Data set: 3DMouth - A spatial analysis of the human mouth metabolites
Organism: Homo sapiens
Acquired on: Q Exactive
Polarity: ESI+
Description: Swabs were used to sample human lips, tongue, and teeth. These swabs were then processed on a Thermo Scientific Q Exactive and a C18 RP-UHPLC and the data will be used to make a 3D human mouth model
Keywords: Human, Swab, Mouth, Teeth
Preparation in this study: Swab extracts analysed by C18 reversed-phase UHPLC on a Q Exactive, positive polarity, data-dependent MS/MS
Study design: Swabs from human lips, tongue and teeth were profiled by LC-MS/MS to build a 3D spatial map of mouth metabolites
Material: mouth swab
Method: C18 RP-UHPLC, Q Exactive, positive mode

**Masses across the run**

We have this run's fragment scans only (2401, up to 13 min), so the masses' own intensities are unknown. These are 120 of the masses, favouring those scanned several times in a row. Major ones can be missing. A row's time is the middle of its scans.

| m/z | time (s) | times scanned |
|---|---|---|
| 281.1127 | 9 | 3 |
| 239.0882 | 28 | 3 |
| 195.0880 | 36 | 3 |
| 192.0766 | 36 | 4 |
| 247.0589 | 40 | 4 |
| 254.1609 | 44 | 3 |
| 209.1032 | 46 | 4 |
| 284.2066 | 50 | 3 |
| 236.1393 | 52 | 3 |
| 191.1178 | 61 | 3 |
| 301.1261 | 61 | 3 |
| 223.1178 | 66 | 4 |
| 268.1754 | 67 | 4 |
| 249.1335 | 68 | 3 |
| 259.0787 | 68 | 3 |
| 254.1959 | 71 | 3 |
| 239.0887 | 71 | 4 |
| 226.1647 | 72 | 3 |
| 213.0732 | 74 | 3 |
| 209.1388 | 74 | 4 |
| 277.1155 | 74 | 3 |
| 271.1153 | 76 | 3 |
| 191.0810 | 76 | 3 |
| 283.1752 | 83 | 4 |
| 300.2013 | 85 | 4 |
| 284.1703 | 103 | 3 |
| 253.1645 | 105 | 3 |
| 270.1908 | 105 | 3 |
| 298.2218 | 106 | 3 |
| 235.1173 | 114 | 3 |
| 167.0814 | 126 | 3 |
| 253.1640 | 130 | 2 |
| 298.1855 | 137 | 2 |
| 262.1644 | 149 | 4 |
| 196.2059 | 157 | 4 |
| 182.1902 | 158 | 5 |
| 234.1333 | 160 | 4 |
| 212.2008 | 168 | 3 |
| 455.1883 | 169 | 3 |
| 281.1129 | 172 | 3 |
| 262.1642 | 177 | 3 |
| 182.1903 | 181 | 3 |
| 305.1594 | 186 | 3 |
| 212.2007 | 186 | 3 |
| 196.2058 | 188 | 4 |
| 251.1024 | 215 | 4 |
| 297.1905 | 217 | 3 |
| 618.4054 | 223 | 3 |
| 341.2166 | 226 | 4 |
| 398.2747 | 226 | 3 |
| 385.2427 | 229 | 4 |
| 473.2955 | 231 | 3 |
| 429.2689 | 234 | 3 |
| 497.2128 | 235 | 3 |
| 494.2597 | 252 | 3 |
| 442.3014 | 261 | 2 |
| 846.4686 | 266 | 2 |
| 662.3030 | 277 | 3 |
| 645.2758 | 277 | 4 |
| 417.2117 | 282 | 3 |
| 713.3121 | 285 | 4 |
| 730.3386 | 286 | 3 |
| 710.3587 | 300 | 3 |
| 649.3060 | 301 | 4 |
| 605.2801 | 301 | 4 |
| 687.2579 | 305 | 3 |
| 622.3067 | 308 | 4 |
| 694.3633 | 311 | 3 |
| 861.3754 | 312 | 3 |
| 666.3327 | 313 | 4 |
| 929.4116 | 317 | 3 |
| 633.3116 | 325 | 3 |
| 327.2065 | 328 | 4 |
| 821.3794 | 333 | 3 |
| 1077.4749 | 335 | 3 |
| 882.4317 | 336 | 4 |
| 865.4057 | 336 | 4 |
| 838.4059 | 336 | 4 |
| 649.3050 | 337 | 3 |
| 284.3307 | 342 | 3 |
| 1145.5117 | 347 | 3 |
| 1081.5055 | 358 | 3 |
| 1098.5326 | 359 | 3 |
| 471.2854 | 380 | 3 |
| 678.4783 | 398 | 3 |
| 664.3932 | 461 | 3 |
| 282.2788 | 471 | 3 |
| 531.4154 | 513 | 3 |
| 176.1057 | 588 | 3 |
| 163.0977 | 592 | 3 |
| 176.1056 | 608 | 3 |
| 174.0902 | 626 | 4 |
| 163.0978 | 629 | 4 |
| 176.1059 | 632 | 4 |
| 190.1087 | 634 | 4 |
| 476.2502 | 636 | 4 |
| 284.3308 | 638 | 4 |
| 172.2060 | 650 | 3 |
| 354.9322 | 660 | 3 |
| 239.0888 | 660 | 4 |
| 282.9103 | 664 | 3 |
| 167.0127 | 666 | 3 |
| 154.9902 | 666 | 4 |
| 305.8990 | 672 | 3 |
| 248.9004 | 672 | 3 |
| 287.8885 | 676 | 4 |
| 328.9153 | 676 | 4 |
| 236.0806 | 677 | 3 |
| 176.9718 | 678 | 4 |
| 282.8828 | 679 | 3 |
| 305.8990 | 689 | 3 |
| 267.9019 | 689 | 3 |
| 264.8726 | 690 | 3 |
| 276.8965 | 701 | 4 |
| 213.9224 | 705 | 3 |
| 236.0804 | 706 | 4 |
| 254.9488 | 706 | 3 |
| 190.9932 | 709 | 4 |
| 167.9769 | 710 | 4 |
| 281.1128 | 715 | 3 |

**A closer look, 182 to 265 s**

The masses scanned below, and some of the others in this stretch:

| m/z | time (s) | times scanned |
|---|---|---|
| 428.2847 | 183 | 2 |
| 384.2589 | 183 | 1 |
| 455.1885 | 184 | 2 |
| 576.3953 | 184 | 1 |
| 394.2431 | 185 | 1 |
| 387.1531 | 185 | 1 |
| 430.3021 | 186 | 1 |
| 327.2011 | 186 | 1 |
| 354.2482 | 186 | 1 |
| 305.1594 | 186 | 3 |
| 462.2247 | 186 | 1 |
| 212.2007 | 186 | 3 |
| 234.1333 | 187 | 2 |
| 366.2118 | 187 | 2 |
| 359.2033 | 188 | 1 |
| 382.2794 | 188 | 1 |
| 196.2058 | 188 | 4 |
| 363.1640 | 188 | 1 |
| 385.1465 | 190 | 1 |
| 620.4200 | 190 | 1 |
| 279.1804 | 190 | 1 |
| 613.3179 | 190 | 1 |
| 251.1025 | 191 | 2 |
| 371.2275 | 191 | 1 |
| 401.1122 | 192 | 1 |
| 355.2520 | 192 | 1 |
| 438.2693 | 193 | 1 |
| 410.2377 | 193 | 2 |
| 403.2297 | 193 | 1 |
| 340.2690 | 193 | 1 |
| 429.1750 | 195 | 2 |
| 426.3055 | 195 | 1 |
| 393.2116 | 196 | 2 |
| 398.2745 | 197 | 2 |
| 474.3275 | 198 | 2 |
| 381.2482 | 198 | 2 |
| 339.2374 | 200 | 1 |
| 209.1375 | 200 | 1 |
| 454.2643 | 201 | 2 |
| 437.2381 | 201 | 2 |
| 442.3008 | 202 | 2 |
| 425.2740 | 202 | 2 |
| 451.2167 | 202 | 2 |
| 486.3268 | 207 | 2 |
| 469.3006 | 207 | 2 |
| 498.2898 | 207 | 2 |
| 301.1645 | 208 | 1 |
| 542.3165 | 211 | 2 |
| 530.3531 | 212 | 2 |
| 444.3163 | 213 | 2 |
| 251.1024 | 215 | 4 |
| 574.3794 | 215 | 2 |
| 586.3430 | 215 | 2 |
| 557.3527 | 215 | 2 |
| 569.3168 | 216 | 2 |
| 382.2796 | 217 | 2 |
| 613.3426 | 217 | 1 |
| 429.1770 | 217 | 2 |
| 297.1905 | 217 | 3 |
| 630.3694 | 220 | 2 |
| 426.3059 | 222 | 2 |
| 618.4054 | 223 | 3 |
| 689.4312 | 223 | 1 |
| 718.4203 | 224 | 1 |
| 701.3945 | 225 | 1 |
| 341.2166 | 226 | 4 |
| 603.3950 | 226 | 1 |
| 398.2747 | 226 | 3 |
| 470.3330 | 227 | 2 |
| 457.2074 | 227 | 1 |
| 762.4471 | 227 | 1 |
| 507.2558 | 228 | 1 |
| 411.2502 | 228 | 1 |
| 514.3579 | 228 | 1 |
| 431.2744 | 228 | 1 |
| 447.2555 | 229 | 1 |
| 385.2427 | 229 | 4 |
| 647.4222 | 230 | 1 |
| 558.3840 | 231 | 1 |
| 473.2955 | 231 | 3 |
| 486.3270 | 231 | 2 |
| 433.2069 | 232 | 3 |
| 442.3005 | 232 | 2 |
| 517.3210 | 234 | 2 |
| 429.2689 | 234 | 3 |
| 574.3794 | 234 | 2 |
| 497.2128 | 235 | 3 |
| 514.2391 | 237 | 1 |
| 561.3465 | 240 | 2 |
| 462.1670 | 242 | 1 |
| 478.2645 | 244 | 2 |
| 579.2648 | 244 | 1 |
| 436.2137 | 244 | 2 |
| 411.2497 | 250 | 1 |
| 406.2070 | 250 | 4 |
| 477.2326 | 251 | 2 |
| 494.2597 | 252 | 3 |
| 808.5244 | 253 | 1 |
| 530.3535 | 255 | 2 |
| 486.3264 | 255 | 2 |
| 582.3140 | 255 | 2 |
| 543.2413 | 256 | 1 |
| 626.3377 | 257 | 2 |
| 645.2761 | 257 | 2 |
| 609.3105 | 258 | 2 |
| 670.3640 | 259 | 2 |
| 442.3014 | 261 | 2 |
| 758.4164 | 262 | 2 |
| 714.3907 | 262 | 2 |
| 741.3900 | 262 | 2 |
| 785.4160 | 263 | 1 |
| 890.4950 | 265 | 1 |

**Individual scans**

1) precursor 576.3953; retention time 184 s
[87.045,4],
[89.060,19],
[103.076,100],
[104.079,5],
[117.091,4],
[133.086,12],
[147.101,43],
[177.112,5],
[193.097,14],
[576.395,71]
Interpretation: Likely formula C26H54O12 ([M+NH4]+, ion C26H58NO12+). Class: Organooxygen compounds.
Fragment ions: m/z 89.060 C4H9O2+; m/z 103.076 C5H11O2+; m/z 117.091 C6H13O2+; m/z 147.101 C7H15O3+; m/z 177.112 C8H17O4+; m/z 576.395 precursor
Structure candidates for C26H54O12 [M+NH4]+, most likely first: COCCOCCOCCOCCOCCOCCOCCOCCOCCOCCOCCOC(C)C: 47%; CCCOCCOCCOCCOCCOCCOCCOCCOCCOCCOCCOCCOC: 10%; CCOCCOCCOCCOCCOCCOCCOCCOCCOCCOCCOCCOCC: 3%; not listed: 40%

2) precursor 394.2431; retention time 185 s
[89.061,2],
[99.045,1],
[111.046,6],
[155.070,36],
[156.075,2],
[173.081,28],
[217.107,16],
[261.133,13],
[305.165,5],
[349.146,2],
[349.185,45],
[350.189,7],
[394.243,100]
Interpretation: Tentative composition C18H36NO8+. This scan alone may not settle the call.
Fragment ions: m/z 89.061 C4H9O2+; m/z 111.046 C6H7O2+; m/z 173.081 C8H13O4+; m/z 217.107 C10H17O5+ (C8H19NO3 lost); m/z 261.133 C12H21O6+ (C6H15NO2 lost); m/z 349.185 C16H29O8+ (C2H7N lost); m/z 394.243 precursor

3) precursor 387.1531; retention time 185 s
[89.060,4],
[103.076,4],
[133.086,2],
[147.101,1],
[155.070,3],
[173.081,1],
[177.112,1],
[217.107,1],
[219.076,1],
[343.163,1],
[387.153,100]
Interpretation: Tentative composition C18H24N2NaO6+. This ion alone may not settle the call.
Fragment ions: m/z 89.060 C4H9O2+; m/z 103.076 C5H11O2+; m/z 147.101 C7H15O3+; m/z 177.112 C8H17O4+; m/z 343.163 C17H24N2NaO4+ (CO2 lost); m/z 387.153 precursor

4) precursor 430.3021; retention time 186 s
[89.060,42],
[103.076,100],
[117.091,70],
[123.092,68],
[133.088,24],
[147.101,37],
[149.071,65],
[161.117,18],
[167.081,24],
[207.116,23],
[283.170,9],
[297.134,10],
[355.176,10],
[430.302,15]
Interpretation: Tentative composition C19H44NO9+.
Fragment ions: m/z 89.060 C4H9O2+; m/z 103.076 C5H11O2+; m/z 117.091 C6H13O2+; m/z 147.101 C7H15O3+; m/z 161.117 C8H17O3+; m/z 207.116 C16H15+; m/z 430.302 precursor

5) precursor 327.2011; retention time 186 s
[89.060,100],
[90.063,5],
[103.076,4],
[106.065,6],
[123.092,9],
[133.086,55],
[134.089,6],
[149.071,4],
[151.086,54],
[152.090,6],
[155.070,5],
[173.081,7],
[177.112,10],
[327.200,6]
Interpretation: [M+H]+ of C14H30O8, probably heptaethylene glycol, OCCOCCOCCOCCOCCOCCOCCO. Class: Organooxygen compounds.
Fragment ions: m/z 89.060 C4H9O2+ (*CCOCCO); m/z 103.076 C5H11O2+; m/z 173.081 C8H13O4+; m/z 177.112 C8H17O4+ (*CCOCCOCCOCCO); m/z 327.200 precursor
Structure candidates for C14H30O8 [M+H]+, most likely first: heptaethylene glycol, OCCOCCOCCOCCOCCOCCOCCO: 84%; not listed: 16%

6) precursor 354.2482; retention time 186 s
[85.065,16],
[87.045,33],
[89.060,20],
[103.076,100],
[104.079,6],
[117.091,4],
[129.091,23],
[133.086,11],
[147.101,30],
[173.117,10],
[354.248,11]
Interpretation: Likely formula C16H32O7 ([M+NH4]+, ion C16H36NO7+). Class: Organooxygen compounds.
Fragment ions: m/z 85.065 C5H9O+; m/z 87.045 C4H7O2+; m/z 89.060 C4H9O2+; m/z 103.076 C5H11O2+; m/z 129.091 C7H13O2+; m/z 147.101 C7H15O3+; m/z 173.117 C9H17O3+; m/z 354.248 precursor

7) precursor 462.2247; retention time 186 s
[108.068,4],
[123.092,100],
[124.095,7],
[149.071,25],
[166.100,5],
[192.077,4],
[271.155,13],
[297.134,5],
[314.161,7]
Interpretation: Tentative formulas, best first: C23H32N3O7+ 0.09.

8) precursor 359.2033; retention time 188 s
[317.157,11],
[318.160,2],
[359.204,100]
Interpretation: Appears at about the same time as scan 6, and together they fit one molecule, C16H32O7, as [M+NH4]+ there and [M+Na]+ here. So this ion is probably C16H32NaO7+.
Fragment ions: m/z 317.157 C13H26NaO7+ (C3H6 lost); m/z 359.204 precursor
Structure candidates for C16H32O7 [M+Na]+, most likely first: C=CCOCCOCCOCCOCCOCCOCCOC: 20%; not listed: 80%

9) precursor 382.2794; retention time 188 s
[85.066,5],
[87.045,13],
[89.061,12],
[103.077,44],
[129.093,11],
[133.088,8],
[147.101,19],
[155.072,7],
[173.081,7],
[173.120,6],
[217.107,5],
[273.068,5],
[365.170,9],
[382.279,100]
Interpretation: Low-mass fragments fit 89.061 C4H9O2+, 87.045 C4H7O2+. Tentative formulas, best first: C18H40NO7+ 0.43.

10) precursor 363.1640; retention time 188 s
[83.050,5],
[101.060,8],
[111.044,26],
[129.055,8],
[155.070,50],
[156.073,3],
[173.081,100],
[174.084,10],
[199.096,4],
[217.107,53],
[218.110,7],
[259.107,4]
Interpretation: [M+H]+ of C16H26O9; best candidate, uncertain: O=C(O)CCCCC(=O)OCCOCCOC(=O)CCCCC(=O)O. Class: Carboxylic acids and derivatives.
Fragment ions: m/z 83.050 C5H7O+; m/z 101.060 C5H9O2+; m/z 111.044 C6H7O2+; m/z 129.055 C6H9O3+; m/z 173.081 C8H13O4+ (C8H14O5 lost); m/z 217.107 C10H17O5+ (C6H10O4 lost)
Structure candidates for C16H26O9 [M+H]+, most likely first: O=C(O)CCCCC(=O)OCCOCCOC(=O)CCCCC(=O)O: 57%; not listed: 43%

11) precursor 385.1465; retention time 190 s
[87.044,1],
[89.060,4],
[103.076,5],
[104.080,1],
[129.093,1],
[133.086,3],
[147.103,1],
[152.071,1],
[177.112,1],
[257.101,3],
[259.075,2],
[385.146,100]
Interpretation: Elutes with scan 10, and the two masses fit one molecule, C16H26O9, as [M+H]+ there and [M+Na]+ here. The ion is then C16H26NaO9+.
Fragment ions: m/z 87.044 C4H7O2+; m/z 89.060 C4H9O2+; m/z 103.076 C5H11O2+; m/z 129.093 C7H13O2+; m/z 147.103 C7H15O3+; m/z 177.112 C8H17O4+; m/z 385.146 precursor

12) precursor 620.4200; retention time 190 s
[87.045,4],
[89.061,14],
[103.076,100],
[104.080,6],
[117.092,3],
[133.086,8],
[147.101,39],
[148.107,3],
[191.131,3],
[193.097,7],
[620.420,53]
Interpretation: Likely formula C28H58O13 ([M+NH4]+, ion C28H62NO13+). Class: Organooxygen compounds.
Fragment ions: m/z 89.061 C4H9O2+; m/z 103.076 C5H11O2+; m/z 147.101 C7H15O3+; m/z 620.420 precursor

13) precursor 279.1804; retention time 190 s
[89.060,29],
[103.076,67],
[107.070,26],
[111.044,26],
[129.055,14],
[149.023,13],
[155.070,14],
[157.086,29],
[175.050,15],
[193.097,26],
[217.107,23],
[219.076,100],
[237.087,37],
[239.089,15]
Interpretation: Tentative composition C13H27O6+. This ion alone may not settle the call. Some main peaks are unassigned, so the spectrum may be mixed.

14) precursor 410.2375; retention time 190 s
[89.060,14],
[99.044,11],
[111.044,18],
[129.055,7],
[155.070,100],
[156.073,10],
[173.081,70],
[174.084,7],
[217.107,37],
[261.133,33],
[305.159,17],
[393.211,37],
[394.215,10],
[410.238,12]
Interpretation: Likely formula C18H32O9 ([M+NH4]+, ion C18H36NO9+).
Fragment ions: m/z 89.060 C4H9O2+; m/z 99.044 C5H7O2+; m/z 111.044 C6H7O2+; m/z 129.055 C6H9O3+; m/z 173.081 C8H13O4+; m/z 217.107 C10H17O5+ (C8H19NO4 lost); m/z 261.133 C12H21O6+ (C6H15NO3 lost); m/z 305.159 C14H25O7+ (C4H11NO2 lost); m/z 393.211 C18H33O9+ (NH3 lost); m/z 410.238 precursor
Structure candidates for C18H32O9 [M+NH4]+, most likely first: O=C1CCCCC(=O)OCCOCCOCCOCCOCCOCCO1 (in silico): 12%; not listed: 88%

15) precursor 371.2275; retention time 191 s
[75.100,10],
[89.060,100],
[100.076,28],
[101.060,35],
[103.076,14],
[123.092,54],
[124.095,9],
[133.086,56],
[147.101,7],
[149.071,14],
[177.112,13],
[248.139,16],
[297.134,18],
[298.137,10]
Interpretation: [M+H]+ of C16H34O9; best candidate, uncertain: Octaethylene glycol, OCCOCCOCCOCCOCCOCCOCCOCCO.
Fragment ions: m/z 89.060 C4H9O2+; m/z 101.060 C5H9O2+; m/z 103.076 C5H11O2+; m/z 147.101 C7H15O3+; m/z 177.112 C8H17O4+ (C8H18O5 lost)
Structure candidates for C16H34O9 [M+H]+, most likely first: Octaethylene glycol, OCCOCCOCCOCCOCCOCCOCCOCCO: 54%; not listed: 46%

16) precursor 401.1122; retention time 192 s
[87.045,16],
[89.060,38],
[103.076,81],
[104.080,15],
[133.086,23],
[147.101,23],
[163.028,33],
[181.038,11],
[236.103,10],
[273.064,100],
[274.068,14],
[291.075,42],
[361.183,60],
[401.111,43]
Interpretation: Low-mass fragments fit 89.060 C4H9O2+, 87.045 C4H7O2+.

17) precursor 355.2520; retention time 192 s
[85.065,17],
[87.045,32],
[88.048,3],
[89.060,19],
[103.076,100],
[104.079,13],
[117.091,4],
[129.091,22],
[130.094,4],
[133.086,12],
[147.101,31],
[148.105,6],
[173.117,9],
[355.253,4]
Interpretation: Tentative composition C16H36NO7+. What was isolated is the M+1 isotope of that ion.

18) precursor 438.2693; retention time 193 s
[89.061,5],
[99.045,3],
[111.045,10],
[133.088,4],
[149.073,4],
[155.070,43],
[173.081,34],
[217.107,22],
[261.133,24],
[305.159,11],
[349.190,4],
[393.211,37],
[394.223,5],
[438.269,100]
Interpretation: Neutral losses: C2H7N to 393.211. Low-mass fragments fit 89.061 C4H9O2+. Tentative formulas, best first: C20H40NO9+ 0.43; C24H40NO4S+ 0.15.

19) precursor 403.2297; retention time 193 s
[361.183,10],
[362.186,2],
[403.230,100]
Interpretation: [M+Na]+ of C18H36O8; best candidate, uncertain: C=CCOCCOCCOCCOCCOCCOCCOCCOC. Class: Organooxygen compounds. This ion alone may not settle the call.
Fragment ions: m/z 361.183 C15H30NaO8+ (C3H6 lost); m/z 403.230 precursor

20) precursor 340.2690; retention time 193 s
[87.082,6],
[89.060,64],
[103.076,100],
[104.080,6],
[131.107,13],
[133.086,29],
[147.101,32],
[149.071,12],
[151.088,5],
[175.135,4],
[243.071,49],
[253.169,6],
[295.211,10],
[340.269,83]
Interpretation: Likely formula C16H34O6 ([M+NH4]+, ion C16H38NO6+).
Fragment ions: m/z 87.082 C5H11O+; m/z 89.060 C4H9O2+; m/z 103.076 C5H11O2+; m/z 131.107 C7H15O2+; m/z 147.101 C7H15O3+; m/z 175.135 C9H19O3+; m/z 295.211 C14H31O6+ (C2H7N lost); m/z 340.269 precursor
Structure candidates for C16H34O6 [M+NH4]+, most likely first: CCCCCOCCOCCOCCOCCOCCOC: 13%; CC(C)OCCOCCOCCOCCOCCOC(C)C: 5%; CCC(C)COCCOCCOCCOCCOCCOC: 4%; not listed: 78%

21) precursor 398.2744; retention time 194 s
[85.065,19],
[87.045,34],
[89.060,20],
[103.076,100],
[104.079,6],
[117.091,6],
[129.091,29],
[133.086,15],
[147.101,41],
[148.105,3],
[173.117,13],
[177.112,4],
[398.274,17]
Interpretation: Elutes with scan 19, and the two masses fit one molecule, C18H36O8, as [M+Na]+ there and [M+NH4]+ here. [M+NH4]+ of C18H36O8; best candidate, uncertain: C=CCOCCOCCOCCOCCOCCOCCOCCOC. Class: Organooxygen compounds.
Fragment ions: m/z 85.065 C5H9O+; m/z 87.045 C4H7O2+; m/z 89.060 C4H9O2+; m/z 103.076 C5H11O2+; m/z 117.091 C6H13O2+; m/z 129.091 C7H13O2+; m/z 147.101 C7H15O3+; m/z 173.117 C9H17O3+; m/z 398.274 precursor
Structure candidates for C18H36O8 [M+NH4]+, most likely first: C=CCOCCOCCOCCOCCOCCOCCOCCOC: 69%; not listed: 31%

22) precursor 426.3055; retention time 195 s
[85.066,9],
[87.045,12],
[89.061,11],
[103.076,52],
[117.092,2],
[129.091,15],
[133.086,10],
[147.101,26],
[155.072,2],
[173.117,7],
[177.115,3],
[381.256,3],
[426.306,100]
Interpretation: Low-mass fragments fit 89.061 C4H9O2+, 87.045 C4H7O2+. Tentative formulas, best first: C20H44NO8+ 0.39.

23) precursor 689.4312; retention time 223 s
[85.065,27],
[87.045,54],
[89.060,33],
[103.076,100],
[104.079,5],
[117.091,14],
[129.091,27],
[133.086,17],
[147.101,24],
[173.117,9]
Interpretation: Tentative composition C32H65O15+.
Fragment ions: m/z 85.065 C5H9O+; m/z 87.045 C4H7O2+; m/z 89.060 C4H9O2+; m/z 103.076 C5H11O2+; m/z 117.091 C6H13O2+; m/z 129.091 C7H13O2+; m/z 147.101 C7H15O3+; m/z 173.117 C9H17O3+

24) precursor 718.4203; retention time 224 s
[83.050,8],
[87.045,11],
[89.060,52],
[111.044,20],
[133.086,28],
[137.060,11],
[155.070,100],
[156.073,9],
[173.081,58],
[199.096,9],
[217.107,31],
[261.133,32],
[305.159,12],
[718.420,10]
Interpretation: Likely formula C32H60O16 ([M+NH4]+, ion C32H64NO16+).
Fragment ions: m/z 83.050 C5H7O+; m/z 87.045 C4H7O2+; m/z 89.060 C4H9O2+; m/z 111.044 C6H7O2+; m/z 137.060 C8H9O2+; m/z 173.081 C8H13O4+; m/z 199.096 C10H15O4+; m/z 217.107 C10H17O5+; m/z 261.133 C12H21O6+; m/z 305.159 C14H25O7+; m/z 718.420 precursor

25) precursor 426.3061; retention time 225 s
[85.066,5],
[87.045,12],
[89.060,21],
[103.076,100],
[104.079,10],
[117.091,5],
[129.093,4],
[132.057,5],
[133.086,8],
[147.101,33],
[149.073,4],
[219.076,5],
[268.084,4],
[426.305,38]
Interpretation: Likely formula C20H40O8 ([M+NH4]+, ion C20H44NO8+).
Fragment ions: m/z 85.066 C5H9O+; m/z 87.045 C4H7O2+; m/z 89.060 C4H9O2+; m/z 103.076 C5H11O2+; m/z 117.091 C6H13O2+; m/z 129.093 C7H13O2+; m/z 147.101 C7H15O3+; m/z 426.305 precursor

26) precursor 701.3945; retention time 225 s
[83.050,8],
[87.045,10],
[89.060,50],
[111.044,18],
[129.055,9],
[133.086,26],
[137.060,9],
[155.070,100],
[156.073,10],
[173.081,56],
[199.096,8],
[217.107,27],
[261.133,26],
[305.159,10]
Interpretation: Elutes with scan 24, and together they fit one molecule, C32H60O16, as [M+NH4]+ there and [M+H]+ here. So this ion is probably C32H61O16+.
Fragment ions: m/z 83.050 C5H7O+; m/z 87.045 C4H7O2+; m/z 89.060 C4H9O2+; m/z 111.044 C6H7O2+; m/z 129.055 C6H9O3+; m/z 137.060 C8H9O2+; m/z 173.081 C8H13O4+; m/z 199.096 C10H15O4+; m/z 217.107 C10H17O5+; m/z 261.133 C12H21O6+; m/z 305.159 C14H25O7+

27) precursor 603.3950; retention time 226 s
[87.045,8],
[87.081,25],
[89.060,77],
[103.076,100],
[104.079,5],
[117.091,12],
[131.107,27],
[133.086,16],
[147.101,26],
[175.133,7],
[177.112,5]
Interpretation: Tentative composition C28H59O13+. Class: Organooxygen compounds.
Fragment ions: m/z 87.045 C4H7O2+; m/z 87.081 C5H11O+; m/z 89.060 C4H9O2+; m/z 103.076 C5H11O2+; m/z 117.091 C6H13O2+; m/z 131.107 C7H15O2+; m/z 147.101 C7H15O3+; m/z 175.133 C9H19O3+; m/z 177.112 C8H17O4+

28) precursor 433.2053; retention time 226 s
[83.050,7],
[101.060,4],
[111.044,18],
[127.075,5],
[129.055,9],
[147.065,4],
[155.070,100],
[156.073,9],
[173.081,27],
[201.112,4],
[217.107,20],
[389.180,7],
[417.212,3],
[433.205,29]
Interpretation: [M+H]+ of C20H32O10; best candidate, uncertain: 1,4,7,14,17,20-hexaoxacyclohexacosane-8,13,21,26-tetrone, O=C1CCCCC(=O)OCCOCCOC(=O)CCCCC(=O)OCCOCCO1. Class: Carboxylic acids and derivatives.
Fragment ions: m/z 83.050 C5H7O+; m/z 101.060 C5H9O2+; m/z 111.044 C6H7O2+; m/z 127.075 C7H11O2+; m/z 129.055 C6H9O3+; m/z 173.081 C8H13O4+; m/z 201.112 C10H17O4+; m/z 217.107 C10H17O5+; m/z 389.180 C18H29O9+ (C2H4O lost); m/z 433.205 precursor
Structure candidates for C20H32O10 [M+H]+, most likely first: 1,4,7,14,17,20-hexaoxacyclohexacosane-8,13,21,26-tetrone, O=C1CCCCC(=O)OCCOCCOC(=O)CCCCC(=O)OCCOCCO1: 67%; not listed: 33%

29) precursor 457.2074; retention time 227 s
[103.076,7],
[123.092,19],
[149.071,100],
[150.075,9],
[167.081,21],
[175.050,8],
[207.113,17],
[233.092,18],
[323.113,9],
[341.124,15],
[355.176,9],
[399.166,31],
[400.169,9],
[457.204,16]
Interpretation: The ion is C20H34NaO10+. This ion alone may not settle the call. Some main peaks are unassigned, so the spectrum may be mixed.

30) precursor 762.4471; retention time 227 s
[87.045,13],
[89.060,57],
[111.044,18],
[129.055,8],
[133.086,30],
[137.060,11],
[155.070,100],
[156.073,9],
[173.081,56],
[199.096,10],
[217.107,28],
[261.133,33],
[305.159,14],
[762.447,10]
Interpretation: Low-mass fragments fit 89.060 C4H9O2+, 87.045 C4H7O2+.

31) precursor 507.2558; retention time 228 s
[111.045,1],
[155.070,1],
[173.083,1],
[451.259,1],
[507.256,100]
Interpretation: [M+K]+ of C22H44O10; best candidate, uncertain: C=CCOCCOCCOCCOCCOCCOCCOCCOCCOCCOC. Class: Organooxygen compounds. This ion alone may not settle the call.
Fragment ions: m/z 111.045 C6H7O2+; m/z 173.083 C8H13O4+; m/z 507.256 precursor

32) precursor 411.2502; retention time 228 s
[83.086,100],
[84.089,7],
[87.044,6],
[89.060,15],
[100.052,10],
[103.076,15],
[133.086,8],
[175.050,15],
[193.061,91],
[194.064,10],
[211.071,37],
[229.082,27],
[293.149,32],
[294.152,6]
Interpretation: Tentative formulas, best first: C21H35N2O6+ 0.58. Top candidate: [M+H]+ of C21H34N2O6. Under C21H35N2O6+: fragments: 293.149 C15H21N2O4+, 229.082 C9H13N2O5+, 211.071 C9H11N2O4+, 193.061 C9H9N2O3+, 175.050 C9H7N2O2+, 103.076 C5H11O2+, 87.044 C4H7O2+, 83.086 C6H11+.

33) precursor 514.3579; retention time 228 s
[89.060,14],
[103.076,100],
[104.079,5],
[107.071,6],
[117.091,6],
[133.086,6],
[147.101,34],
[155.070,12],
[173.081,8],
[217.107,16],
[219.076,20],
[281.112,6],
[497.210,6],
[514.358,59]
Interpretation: Tentative composition C24H52NO10+. This ion alone may not settle the call.
Fragment ions: m/z 89.060 C4H9O2+; m/z 103.076 C5H11O2+; m/z 107.071 C4H11O3+; m/z 117.091 C6H13O2+; m/z 147.101 C7H15O3+; m/z 173.081 C8H13O4+; m/z 217.107 C10H17O5+; m/z 514.358 precursor

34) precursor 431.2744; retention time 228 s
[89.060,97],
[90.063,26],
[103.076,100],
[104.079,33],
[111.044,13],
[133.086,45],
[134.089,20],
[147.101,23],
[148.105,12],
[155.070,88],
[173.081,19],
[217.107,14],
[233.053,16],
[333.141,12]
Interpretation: Low-mass fragments fit 89.060 C4H9O2+.

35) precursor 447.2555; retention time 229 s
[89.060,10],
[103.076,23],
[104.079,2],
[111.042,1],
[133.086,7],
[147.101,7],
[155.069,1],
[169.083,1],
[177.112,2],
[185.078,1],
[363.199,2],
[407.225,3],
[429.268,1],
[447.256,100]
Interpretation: Likely formula C20H40O9 ([M+Na]+, ion C20H40NaO9+).
Fragment ions: m/z 89.060 C4H9O2+; m/z 103.076 C5H11O2+; m/z 111.042 C4H8NaO2+; m/z 147.101 C7H15O3+; m/z 169.083 C7H14NaO3+; m/z 177.112 C8H17O4+; m/z 185.078 C7H14NaO4+; m/z 447.256 precursor

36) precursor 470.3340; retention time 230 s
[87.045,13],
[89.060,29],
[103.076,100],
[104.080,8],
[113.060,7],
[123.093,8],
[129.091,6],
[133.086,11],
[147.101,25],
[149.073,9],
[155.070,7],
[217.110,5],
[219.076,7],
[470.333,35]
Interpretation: Low-mass fragments fit 123.093 C7H11N2+, 89.060 C4H9O2+, 87.045 C4H7O2+.

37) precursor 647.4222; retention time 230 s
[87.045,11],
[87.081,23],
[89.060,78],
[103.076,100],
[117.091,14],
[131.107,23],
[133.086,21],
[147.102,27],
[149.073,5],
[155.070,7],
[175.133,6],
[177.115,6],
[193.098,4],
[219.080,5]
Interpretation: Tentative composition C30H63O14+.
Fragment ions: m/z 87.045 C4H7O2+; m/z 87.081 C5H11O+; m/z 89.060 C4H9O2+; m/z 103.076 C5H11O2+; m/z 117.091 C6H13O2+; m/z 131.107 C7H15O2+; m/z 147.102 C7H15O3+; m/z 175.133 C9H19O3+; m/z 219.080 C16H11O+
Structure candidates for C30H62O14 [M+H]+, most likely first: CCCOCCOCCOCCOCCOCCOCCOCCOCCOCCOCCOCCOCCOCCOC: 8%; COCCOCCOCCOCCOCCOCCOCCOCCOCCOCCOCCOCCOCCOC(C)C (in silico): 4%; not listed: 88%

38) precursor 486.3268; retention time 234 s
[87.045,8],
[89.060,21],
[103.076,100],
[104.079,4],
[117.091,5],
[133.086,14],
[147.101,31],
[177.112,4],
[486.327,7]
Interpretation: Elutes with scan 31, and together they fit one molecule, C22H44O10, as [M+K]+ there and [M+NH4]+ here. [M+NH4]+ of C22H44O10; best candidate, uncertain: C=CCOCCOCCOCCOCCOCCOCCOCCOCCOCCOC. Class: Organooxygen compounds.
Fragment ions: m/z 87.045 C4H7O2+; m/z 89.060 C4H9O2+; m/z 103.076 C5H11O2+; m/z 117.091 C6H13O2+; m/z 147.101 C7H15O3+; m/z 177.112 C8H17O4+; m/z 486.327 precursor
Structure candidates for C22H44O10 [M+NH4]+, most likely first: C=CCOCCOCCOCCOCCOCCOCCOCCOCCOCCOC: 60%; not listed: 40%

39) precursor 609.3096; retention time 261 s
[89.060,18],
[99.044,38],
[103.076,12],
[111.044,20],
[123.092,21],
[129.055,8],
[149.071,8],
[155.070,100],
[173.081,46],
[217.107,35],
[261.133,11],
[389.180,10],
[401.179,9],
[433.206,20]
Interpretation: Tentative composition C28H49O14+.
Fragment ions: m/z 89.060 C4H9O2+; m/z 99.044 C5H7O2+; m/z 103.076 C5H11O2+; m/z 111.044 C6H7O2+; m/z 129.055 C6H9O3+; m/z 173.081 C8H13O4+; m/z 217.107 C10H17O5+; m/z 261.133 C12H21O6+; m/z 389.180 C18H29O9+; m/z 401.179 C19H29O9+; m/z 433.206 C20H33O10+ (C8H16O4 lost)

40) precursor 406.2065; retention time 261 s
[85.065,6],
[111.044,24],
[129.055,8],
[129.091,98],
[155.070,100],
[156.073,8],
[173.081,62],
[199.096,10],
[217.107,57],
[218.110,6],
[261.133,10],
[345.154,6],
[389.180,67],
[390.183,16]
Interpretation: Tentatively 1,4,7,14,17-pentaoxacyclotricosane-8,13,18,23-tetrone, O=C1CCCCC(=O)OCCOC(=O)CCCCC(=O)OCCOCCO1 or a related isomer (C18H28O9, [M+NH4]+). Class: Carboxylic acids and derivatives.
Fragment ions: m/z 85.065 C5H9O+; m/z 111.044 C6H7O2+; m/z 129.055 C6H9O3+; m/z 129.091 C7H13O2+; m/z 173.081 C8H13O4+; m/z 199.096 C10H15O4+; m/z 217.107 C10H17O5+ (C8H15NO4 lost); m/z 261.133 C12H21O6+ (C6H11NO3 lost); m/z 345.154 C16H25O8+ (C2H7NO lost); m/z 389.180 C18H29O9+ (NH3 lost)
Structure candidates for C18H28O9 [M+NH4]+, most likely first: 1,4,7,14,17-pentaoxacyclotricosane-8,13,18,23-tetrone, O=C1CCCCC(=O)OCCOC(=O)CCCCC(=O)OCCOCCO1: 35%; not listed: 65%

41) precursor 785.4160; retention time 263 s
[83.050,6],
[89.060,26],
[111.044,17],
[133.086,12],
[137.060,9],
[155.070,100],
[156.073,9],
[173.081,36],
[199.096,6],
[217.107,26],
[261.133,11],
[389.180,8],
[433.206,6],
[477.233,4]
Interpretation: Tentative composition C36H65O18+. This ion alone may not settle the call.
Fragment ions: m/z 83.050 C5H7O+; m/z 89.060 C4H9O2+; m/z 111.044 C6H7O2+; m/z 137.060 C8H9O2+; m/z 173.081 C8H13O4+; m/z 199.096 C10H15O4+; m/z 217.107 C10H17O5+; m/z 261.133 C12H21O6+; m/z 433.206 C20H33O10+; m/z 477.233 C22H37O11+

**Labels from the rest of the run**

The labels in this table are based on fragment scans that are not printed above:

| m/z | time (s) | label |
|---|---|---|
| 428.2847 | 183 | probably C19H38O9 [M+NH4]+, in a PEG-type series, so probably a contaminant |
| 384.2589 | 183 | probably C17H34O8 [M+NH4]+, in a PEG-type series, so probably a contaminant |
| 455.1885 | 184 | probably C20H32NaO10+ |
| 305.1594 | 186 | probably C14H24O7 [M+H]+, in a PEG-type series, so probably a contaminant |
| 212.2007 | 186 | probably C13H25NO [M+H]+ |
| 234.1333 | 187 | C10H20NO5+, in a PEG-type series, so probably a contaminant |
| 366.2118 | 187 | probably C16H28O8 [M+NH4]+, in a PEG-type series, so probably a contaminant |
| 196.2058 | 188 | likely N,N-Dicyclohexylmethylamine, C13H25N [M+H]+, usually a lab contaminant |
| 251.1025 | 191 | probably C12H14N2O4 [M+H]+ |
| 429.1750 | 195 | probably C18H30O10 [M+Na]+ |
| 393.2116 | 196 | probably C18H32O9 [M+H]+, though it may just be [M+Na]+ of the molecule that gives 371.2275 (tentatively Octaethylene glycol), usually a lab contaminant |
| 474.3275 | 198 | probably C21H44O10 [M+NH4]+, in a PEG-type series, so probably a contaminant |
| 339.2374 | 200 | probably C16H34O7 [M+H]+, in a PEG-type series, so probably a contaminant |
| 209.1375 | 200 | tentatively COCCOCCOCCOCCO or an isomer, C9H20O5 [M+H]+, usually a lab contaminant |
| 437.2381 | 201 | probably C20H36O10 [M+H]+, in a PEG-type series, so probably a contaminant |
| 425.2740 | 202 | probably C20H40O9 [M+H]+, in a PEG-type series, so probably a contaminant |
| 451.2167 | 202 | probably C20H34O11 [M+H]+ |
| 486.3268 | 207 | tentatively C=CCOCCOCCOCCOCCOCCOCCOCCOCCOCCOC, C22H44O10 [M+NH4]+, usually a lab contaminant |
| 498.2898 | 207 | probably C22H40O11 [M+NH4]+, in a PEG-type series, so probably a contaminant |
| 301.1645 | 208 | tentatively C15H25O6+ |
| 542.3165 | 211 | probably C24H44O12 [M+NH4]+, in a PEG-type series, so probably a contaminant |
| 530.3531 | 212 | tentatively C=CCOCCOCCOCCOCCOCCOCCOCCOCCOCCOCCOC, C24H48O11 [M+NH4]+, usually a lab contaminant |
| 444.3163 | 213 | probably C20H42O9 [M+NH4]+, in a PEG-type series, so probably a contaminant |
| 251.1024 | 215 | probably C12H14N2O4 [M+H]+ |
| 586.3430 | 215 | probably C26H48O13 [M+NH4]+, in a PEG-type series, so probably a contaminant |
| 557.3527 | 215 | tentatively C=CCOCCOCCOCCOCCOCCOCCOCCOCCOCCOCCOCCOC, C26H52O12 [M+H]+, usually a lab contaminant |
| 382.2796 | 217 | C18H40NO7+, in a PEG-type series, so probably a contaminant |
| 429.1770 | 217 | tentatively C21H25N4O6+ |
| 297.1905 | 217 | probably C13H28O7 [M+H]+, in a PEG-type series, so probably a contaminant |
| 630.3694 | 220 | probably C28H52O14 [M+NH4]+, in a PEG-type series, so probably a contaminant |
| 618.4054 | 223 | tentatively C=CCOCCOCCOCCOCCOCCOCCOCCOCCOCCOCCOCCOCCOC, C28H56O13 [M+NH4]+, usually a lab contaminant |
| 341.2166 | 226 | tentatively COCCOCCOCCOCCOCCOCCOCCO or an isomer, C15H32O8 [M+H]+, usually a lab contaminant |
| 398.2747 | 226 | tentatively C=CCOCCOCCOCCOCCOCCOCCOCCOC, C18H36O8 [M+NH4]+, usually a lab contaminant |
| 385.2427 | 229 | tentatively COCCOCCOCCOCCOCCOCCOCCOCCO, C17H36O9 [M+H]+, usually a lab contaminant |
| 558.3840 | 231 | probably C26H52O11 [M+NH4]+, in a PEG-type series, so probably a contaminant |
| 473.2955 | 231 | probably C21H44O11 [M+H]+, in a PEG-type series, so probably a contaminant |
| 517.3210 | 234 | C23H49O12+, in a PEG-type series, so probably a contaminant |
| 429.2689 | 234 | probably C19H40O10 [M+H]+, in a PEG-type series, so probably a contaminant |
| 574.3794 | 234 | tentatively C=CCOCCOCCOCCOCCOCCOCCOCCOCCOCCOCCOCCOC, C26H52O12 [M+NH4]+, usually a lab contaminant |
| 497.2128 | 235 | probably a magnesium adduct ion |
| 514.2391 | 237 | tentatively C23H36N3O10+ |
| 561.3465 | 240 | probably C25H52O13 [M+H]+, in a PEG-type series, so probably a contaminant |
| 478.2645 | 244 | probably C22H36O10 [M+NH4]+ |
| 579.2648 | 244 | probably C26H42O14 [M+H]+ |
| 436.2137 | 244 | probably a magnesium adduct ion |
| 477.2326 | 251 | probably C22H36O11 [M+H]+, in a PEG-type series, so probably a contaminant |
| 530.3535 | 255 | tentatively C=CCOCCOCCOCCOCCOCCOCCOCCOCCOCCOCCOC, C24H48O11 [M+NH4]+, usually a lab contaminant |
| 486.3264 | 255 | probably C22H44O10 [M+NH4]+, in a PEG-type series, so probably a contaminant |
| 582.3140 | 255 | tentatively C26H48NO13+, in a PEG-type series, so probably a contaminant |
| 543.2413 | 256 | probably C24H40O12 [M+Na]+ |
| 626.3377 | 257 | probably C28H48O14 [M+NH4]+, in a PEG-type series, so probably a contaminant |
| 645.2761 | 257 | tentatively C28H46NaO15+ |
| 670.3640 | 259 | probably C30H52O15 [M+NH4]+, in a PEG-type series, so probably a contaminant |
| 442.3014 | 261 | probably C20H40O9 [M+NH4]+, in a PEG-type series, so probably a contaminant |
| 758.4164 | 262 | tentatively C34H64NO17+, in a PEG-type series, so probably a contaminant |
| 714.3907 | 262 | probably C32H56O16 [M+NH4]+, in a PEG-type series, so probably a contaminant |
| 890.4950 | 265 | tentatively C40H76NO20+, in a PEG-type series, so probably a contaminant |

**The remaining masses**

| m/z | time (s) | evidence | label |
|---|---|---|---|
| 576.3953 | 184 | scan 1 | probably C26H54O12 [M+NH4]+ |
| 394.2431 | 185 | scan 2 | tentatively C18H36NO8+, in a PEG-type series, so probably a contaminant |
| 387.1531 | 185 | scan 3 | tentatively C18H24N2NaO6+ |
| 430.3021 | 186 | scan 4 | tentatively C19H44NO9+, in a PEG-type series, so probably a contaminant |
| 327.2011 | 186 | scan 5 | likely heptaethylene glycol, C14H30O8 [M+H]+, usually a lab contaminant |
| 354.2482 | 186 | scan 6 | probably C16H32O7 [M+NH4]+, in a PEG-type series, so probably a contaminant |
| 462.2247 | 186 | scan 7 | unknown |
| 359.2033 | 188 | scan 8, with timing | probably [M+Na]+ of the molecule that gives 354.2482 (C16H32O7), in a PEG-type series, so probably a contaminant |
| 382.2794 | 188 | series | likely an ethoxylated polymer, in a series 44.026 Da apart in neutral mass |
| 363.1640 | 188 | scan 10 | tentatively O=C(O)CCCCC(=O)OCCOCCOC(=O)CCCCC(=O)O, C16H26O9 [M+H]+, usually a lab contaminant |
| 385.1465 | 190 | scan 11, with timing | probably [M+Na]+ of the molecule that gives 363.1640 (tentatively O=C(O)CCCCC(=O)OCCOCCOC(=O)CCCCC(=O)O), usually a lab contaminant |
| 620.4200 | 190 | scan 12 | probably C28H58O13 [M+NH4]+ |
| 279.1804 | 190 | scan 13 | tentatively C13H27O6+ (the spectrum may be mixed) |
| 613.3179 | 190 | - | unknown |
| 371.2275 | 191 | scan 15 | tentatively Octaethylene glycol, C16H34O9 [M+H]+, usually a lab contaminant |
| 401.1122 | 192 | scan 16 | unknown |
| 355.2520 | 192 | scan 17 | perhaps an isotope peak of C16H36NO7+ |
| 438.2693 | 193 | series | likely an ethoxylated polymer, in a series 44.026 Da apart in neutral mass |
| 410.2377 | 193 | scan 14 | probably C18H32O9 [M+NH4]+, in a PEG-type series, so probably a contaminant |
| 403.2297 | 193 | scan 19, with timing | probably [M+Na]+ of the molecule that gives 398.2745 (tentatively C=CCOCCOCCOCCOCCOCCOCCOCCOC), usually a lab contaminant |
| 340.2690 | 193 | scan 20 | probably C16H34O6 [M+NH4]+ |
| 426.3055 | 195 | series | likely an ethoxylated polymer, in a series 44.026 Da apart in neutral mass |
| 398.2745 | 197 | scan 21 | tentatively C=CCOCCOCCOCCOCCOCCOCCOCCOC, C18H36O8 [M+NH4]+, usually a lab contaminant |
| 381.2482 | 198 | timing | probably [M+H]+ of the molecule that gives 398.2745 (tentatively C=CCOCCOCCOCCOCCOCCOCCOCCOC), usually a lab contaminant |
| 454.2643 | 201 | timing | probably [M+NH4]+ of the molecule that gives 437.2381 (C20H36O10), in a PEG-type series, so probably a contaminant |
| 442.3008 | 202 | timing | probably [M+NH4]+ of the molecule that gives 425.2740 (C20H40O9), in a PEG-type series, so probably a contaminant |
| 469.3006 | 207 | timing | probably [M+H]+ of the molecule that gives 486.3268 (tentatively C=CCOCCOCCOCCOCCOCCOCCOCCOCCOCCOC), usually a lab contaminant |
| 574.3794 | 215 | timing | probably [M+NH4]+ of the molecule that gives 557.3527 (tentatively C=CCOCCOCCOCCOCCOCCOCCOCCOCCOCCOCCOCCOC), usually a lab contaminant |
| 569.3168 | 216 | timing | probably [M+H]+ of the molecule that gives 586.3430 (C26H48O13), in a PEG-type series, so probably a contaminant |
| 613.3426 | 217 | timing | probably [M+H]+ of the molecule that gives 630.3694 (C28H52O14), in a PEG-type series, so probably a contaminant |
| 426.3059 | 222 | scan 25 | probably C20H40O8 [M+NH4]+, in a PEG-type series, so probably a contaminant |
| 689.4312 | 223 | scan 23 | tentatively C32H65O15+, in a PEG-type series, so probably a contaminant |
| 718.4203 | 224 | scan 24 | probably C32H60O16 [M+NH4]+, in a PEG-type series, so probably a contaminant |
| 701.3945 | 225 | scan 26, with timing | probably [M+H]+ of the molecule that gives 718.4203 (C32H60O16), in a PEG-type series, so probably a contaminant |
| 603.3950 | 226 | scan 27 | tentatively C28H59O13+ |
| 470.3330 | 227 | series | likely an ethoxylated polymer, in a series 44.026 Da apart in neutral mass |
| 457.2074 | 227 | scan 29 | probably C20H34NaO10+ (the spectrum may be mixed) |
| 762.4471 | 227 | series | likely an ethoxylated polymer, in a series 44.026 Da apart in neutral mass |
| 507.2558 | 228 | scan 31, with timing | probably [M+K]+ of the molecule that gives 486.3270 (tentatively C=CCOCCOCCOCCOCCOCCOCCOCCOCCOCCOC), usually a lab contaminant |
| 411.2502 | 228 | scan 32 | unknown |
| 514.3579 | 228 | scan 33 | tentatively C24H52NO10+, in a PEG-type series, so probably a contaminant |
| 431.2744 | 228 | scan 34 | unknown |
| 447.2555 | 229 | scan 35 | probably C20H40O9 [M+Na]+ |
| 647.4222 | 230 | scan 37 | tentatively C30H63O14+ |
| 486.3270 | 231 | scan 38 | tentatively C=CCOCCOCCOCCOCCOCCOCCOCCOCCOCCOC, C22H44O10 [M+NH4]+, usually a lab contaminant |
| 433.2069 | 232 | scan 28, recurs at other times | tentatively 1,4,7,14,17,20-hexaoxacyclohexacosane-8,13,21,26-tetrone, C20H32O10 [M+H]+, usually a lab contaminant (perhaps background, or a peak's tail) |
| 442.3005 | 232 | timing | probably [M+NH4]+ of the molecule that gives 447.2555 (C20H40O9) |
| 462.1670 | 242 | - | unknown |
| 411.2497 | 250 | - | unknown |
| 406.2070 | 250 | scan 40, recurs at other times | tentatively 1,4,7,14,17-pentaoxacyclotricosane-8,13,18,23-tetrone or an isomer, C18H28O9 [M+NH4]+, usually a lab contaminant (perhaps background, or a peak's tail) |
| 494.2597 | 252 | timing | probably [M+NH4]+ of the molecule that gives 477.2326 (C22H36O11), in a PEG-type series, so probably a contaminant |
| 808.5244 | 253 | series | likely an ethoxylated polymer, in a series 44.026 Da apart in neutral mass |
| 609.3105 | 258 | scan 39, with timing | probably [M+H]+ of the molecule that gives 626.3377 (C28H48O14), in a PEG-type series, so probably a contaminant |
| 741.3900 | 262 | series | likely an ethoxylated polymer, in a series 44.026 Da apart in neutral mass |
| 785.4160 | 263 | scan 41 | tentatively C36H65O18+, in a PEG-type series, so probably a contaminant |

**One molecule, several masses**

- At 186 s, 2 masses probably come from one molecule, C16H32O7, in a PEG-type series, so probably a contaminant: 354.2482 [M+NH4]+ and 359.2033 [M+Na]+.
- At 188 s, 2 masses probably come from one molecule, tentatively O=C(O)CCCCC(=O)OCCOCCOC(=O)CCCCC(=O)O (C16H26O9), usually a lab contaminant: 363.1640 [M+H]+ and 385.1465 [M+Na]+.
- At 197 s, 3 masses probably come from one molecule, tentatively C=CCOCCOCCOCCOCCOCCOCCOCCOC (C18H36O8), usually a lab contaminant: 398.2745 [M+NH4]+, 381.2482 [M+H]+ and 403.2297 [M+Na]+.
- At 201 s, 2 masses probably come from one molecule, C20H36O10, in a PEG-type series, so probably a contaminant: 437.2381 [M+H]+ and 454.2643 [M+NH4]+.
- At 202 s, 2 masses probably come from one molecule, C20H40O9, in a PEG-type series, so probably a contaminant: 425.2740 [M+H]+ and 442.3008 [M+NH4]+.
- At 207 s, 2 masses probably come from one molecule, tentatively C=CCOCCOCCOCCOCCOCCOCCOCCOCCOCCOC (C22H44O10), usually a lab contaminant: 486.3268 [M+NH4]+ and 469.3006 [M+H]+.
- At 215 s, 2 masses probably come from one molecule, C26H48O13, in a PEG-type series, so probably a contaminant: 586.3430 [M+NH4]+ and 569.3168 [M+H]+.
- At 215 s, 2 masses probably come from one molecule, tentatively C=CCOCCOCCOCCOCCOCCOCCOCCOCCOCCOCCOCCOC (C26H52O12), usually a lab contaminant: 557.3527 [M+H]+ and 574.3794 [M+NH4]+.
- At 220 s, 2 masses probably come from one molecule, C28H52O14, in a PEG-type series, so probably a contaminant: 630.3694 [M+NH4]+ and 613.3426 [M+H]+.
- At 224 s, 2 masses probably come from one molecule, C32H60O16, in a PEG-type series, so probably a contaminant: 718.4203 [M+NH4]+ and 701.3945 [M+H]+.
- At 229 s, 2 masses probably come from one molecule, C20H40O9: 447.2555 [M+Na]+ and 442.3005 [M+NH4]+.
- At 231 s, 2 masses probably come from one molecule, tentatively C=CCOCCOCCOCCOCCOCCOCCOCCOCCOCCOC (C22H44O10), usually a lab contaminant: 486.3270 [M+NH4]+ and 507.2558 [M+K]+.
- At 251 s, 2 masses probably come from one molecule, C22H36O11, in a PEG-type series, so probably a contaminant: 477.2326 [M+H]+ and 494.2597 [M+NH4]+.
- At 257 s, 2 masses probably come from one molecule, C28H48O14, in a PEG-type series, so probably a contaminant: 626.3377 [M+NH4]+ and 609.3105 [M+H]+.